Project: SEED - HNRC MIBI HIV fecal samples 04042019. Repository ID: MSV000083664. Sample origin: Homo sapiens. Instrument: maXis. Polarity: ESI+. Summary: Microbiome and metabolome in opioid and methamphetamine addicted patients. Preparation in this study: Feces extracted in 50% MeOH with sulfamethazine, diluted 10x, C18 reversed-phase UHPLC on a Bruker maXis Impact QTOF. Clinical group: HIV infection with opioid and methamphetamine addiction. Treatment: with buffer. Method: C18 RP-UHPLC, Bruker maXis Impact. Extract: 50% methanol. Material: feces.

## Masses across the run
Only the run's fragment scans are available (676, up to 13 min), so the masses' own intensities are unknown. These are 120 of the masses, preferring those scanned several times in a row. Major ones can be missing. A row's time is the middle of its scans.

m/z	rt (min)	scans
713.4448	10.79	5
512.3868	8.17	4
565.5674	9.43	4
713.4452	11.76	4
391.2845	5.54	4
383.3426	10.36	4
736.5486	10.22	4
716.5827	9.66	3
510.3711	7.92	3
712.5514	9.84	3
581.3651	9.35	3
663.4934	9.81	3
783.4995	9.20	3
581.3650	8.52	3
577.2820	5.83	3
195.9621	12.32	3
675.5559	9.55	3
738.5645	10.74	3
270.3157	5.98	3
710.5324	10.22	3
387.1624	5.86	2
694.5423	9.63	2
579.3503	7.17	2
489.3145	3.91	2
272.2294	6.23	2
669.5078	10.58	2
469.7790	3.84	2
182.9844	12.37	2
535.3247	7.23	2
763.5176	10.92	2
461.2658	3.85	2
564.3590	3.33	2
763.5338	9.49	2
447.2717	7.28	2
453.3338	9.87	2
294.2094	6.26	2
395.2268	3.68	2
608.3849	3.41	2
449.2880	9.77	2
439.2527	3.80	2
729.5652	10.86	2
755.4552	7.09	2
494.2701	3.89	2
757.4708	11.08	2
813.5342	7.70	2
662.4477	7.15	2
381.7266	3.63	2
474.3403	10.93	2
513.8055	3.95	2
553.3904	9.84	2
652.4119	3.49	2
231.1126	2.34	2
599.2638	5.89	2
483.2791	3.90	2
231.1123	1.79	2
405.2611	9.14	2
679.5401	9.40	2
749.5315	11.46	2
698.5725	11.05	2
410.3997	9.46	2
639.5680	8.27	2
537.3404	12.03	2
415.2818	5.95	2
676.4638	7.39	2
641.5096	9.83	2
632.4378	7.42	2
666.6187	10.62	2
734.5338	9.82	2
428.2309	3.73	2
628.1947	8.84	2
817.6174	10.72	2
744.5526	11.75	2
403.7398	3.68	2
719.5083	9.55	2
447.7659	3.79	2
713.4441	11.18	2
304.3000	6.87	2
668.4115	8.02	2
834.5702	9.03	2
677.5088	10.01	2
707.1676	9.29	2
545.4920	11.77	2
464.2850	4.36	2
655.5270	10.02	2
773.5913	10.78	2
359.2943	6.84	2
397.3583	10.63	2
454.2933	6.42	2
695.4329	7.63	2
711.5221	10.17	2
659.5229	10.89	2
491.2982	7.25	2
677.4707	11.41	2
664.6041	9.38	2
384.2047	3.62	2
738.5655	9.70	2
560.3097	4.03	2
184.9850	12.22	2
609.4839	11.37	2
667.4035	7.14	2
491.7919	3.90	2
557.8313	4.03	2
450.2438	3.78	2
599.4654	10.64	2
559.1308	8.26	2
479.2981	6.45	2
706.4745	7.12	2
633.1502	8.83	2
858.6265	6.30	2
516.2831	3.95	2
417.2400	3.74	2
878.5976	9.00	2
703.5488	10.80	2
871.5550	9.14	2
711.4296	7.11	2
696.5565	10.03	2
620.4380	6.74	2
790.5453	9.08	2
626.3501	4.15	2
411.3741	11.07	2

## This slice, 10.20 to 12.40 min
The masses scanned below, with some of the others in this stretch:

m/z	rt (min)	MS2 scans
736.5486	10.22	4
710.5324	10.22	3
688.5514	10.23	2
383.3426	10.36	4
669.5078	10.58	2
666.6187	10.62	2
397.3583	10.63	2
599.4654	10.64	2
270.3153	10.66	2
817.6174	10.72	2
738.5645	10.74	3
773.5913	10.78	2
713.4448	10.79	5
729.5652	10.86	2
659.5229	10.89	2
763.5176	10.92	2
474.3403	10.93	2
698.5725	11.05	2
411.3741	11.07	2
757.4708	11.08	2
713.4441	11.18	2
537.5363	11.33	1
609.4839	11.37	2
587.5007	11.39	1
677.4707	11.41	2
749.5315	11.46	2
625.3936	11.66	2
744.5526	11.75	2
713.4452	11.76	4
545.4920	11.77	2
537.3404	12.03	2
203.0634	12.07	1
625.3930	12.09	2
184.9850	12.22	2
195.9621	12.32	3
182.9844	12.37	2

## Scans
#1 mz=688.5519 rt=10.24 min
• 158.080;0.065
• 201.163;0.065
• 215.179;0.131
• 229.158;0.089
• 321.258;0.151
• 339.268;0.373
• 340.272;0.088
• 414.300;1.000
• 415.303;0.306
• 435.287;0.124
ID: Ion C42H74NO6+, likely [M+H]+ of C42H73NO6; structure open. Estimated probability 0.96. Class: Steroids and steroid derivatives.
Peak assignments: m/z 158.080 C7H12NO3+; m/z 201.163 C15H21+; m/z 215.179 C16H23+; m/z 229.158 C16H21O+; m/z 321.258 C24H33+; m/z 339.268 C24H35O+; m/z 414.300 C26H40NO3+
Chance of each structure for C42H73NO6 [M+H]+: CCCCCCCCCCCCCCCC(=O)OC1CCC2(C)C(CCC3C2CC(O)C2(C)C(C(C)CCC(=O)NCC(=O)O)CCC32)C1 0.45; other 0.55

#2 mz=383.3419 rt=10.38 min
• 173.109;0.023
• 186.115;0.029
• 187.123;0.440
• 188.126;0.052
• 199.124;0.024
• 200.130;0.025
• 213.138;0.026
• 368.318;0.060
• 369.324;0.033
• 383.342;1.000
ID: Best ion formula, uncertain: C26H43N2+. Estimated probability 0.63.
Peak assignments: m/z 187.123 C12H15N2+ (loss of C14H28); m/z 213.138 C14H17N2+ (loss of C12H26); m/z 368.318 C25H40N2+•; m/z 369.324 C25H41N2+ (loss of CH2); m/z 383.342 precursor

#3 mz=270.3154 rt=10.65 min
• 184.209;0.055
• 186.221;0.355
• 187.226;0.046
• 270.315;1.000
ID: The ion is C18H40N+. Estimated probability 1.00. Class: Organonitrogen compounds.
Peak assignments: m/z 186.221 C12H28N+ (loss of C6H12); m/z 270.315 precursor

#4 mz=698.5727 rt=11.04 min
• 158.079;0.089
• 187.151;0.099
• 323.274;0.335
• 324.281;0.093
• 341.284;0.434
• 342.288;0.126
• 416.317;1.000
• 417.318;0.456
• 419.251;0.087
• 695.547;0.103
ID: No confident formula. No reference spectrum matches.

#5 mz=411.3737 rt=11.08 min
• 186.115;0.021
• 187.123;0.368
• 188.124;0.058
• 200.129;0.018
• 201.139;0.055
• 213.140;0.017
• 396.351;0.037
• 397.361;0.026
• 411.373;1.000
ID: Best ion formula, uncertain: C28H47N2+. This scan alone may not settle the call. Estimated probability 0.75.
Peak assignments: m/z 187.123 C12H15N2+; m/z 411.373 precursor

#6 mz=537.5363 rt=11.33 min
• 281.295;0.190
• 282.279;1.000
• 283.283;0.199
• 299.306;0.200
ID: Tentatively N-[2-(hexadecanoylamino)ethyl]hexadecanamide, CCCCCCCCCCCCCCCC(=O)NCCNC(=O)CCCCCCCCCCCCCCC or a related isomer (C34H68N2O2, [M+H]+). Estimated probability 0.68. Class: Fatty Acyls.
Peak assignments: m/z 281.295 C18H37N2+; m/z 282.279 C18H36NO+

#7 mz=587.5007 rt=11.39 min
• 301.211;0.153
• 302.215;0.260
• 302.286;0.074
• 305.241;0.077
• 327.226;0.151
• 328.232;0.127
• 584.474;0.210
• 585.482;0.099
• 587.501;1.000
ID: Best ion formula, uncertain: C36H68NaO4+. This scan alone may not settle the call.

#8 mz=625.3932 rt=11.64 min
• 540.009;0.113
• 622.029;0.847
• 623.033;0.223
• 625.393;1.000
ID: The ion is C32H58NaO10+. Another ion of the same compound would help confirm this. Some main peaks are unassigned, so the spectrum may be mixed.

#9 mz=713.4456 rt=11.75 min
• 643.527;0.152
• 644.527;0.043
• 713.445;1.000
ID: Best ion formula, uncertain: C36H66NaO12+. Another ion of the same compound would help confirm this.

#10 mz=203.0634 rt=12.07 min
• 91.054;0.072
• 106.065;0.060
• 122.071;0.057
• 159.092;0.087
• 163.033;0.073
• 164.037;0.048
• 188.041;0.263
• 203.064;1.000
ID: Ion C11H11N2S+, likely [M+H]+ of C11H10N2S; structure open. This scan alone may not settle the call. Estimated probability 0.77.
Peak assignments: m/z 91.054 C7H7+ (loss of C4H4N2S); m/z 106.065 C7H8N+ (loss of C4H3NS); m/z 159.092 C10H11N2+ (loss of CS); m/z 163.033 C8H7N2S+ (loss of C3H4); m/z 188.041 C10H8N2S+•; m/z 203.064 precursor

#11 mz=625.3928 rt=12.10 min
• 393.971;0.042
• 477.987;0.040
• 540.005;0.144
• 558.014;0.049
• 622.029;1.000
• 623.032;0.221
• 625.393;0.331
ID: The ion is C32H58NaO10+. Another ion of the same compound would help confirm this. Some main peaks are unassigned, so the spectrum may be mixed.

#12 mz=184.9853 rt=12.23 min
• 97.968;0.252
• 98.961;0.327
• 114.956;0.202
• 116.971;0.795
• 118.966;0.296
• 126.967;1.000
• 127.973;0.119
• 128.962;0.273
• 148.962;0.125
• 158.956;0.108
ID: Reads as inorganic or metal-containing ion. Estimated probability 0.80.

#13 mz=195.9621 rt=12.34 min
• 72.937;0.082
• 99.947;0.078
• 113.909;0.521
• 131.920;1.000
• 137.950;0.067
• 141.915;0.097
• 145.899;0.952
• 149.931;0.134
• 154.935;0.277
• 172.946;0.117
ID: Reads as inorganic or metal-containing ion. Estimated probability 0.80.

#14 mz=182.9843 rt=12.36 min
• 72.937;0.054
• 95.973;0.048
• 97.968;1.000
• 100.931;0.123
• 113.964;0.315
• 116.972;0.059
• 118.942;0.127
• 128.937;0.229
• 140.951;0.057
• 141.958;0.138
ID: Reads as inorganic or metal-containing ion. Estimated probability 0.80.

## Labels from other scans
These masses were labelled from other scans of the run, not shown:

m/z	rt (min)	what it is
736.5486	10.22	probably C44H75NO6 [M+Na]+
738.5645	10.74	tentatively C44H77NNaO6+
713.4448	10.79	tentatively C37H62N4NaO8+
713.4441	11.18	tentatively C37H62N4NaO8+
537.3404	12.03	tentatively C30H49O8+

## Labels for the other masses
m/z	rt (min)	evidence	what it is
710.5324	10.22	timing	probably [M+Na]+ of the molecule that gives 688.5514 (C42H73NO6)
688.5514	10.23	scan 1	probably C42H73NO6 [M+H]+
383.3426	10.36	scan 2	tentatively C26H43N2+
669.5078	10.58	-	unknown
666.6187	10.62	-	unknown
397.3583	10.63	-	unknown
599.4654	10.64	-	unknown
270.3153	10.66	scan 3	C18H40N+
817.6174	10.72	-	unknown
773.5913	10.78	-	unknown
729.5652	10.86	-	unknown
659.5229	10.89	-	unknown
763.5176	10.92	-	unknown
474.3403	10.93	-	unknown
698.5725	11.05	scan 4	unknown
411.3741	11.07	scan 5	tentatively C28H47N2+
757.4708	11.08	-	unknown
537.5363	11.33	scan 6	tentatively N-[2-(hexadecanoylamino)ethyl]hexadecanamide or an isomer, C34H68N2O2 [M+H]+, usually a lab contaminant
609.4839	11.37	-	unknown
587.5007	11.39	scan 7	tentatively C36H68NaO4+
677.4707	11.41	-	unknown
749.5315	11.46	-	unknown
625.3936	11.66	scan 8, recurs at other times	probably C32H58NaO10+ (the spectrum may be mixed) (perhaps background, or a peak's tail)
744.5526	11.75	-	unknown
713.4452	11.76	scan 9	tentatively C36H66NaO12+
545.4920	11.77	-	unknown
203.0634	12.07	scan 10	probably C11H10N2S [M+H]+
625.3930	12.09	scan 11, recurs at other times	probably C32H58NaO10+ (the spectrum may be mixed) (perhaps background, or a peak's tail)
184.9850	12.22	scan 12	probably an inorganic or metal-containing ion
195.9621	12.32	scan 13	probably an inorganic or metal-containing ion
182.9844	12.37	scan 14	probably an inorganic or metal-containing ion

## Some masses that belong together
- At 10.23 min, 2 masses probably come from one molecule, C42H73NO6: 688.5514 [M+H]+ and 710.5324 [M+Na]+.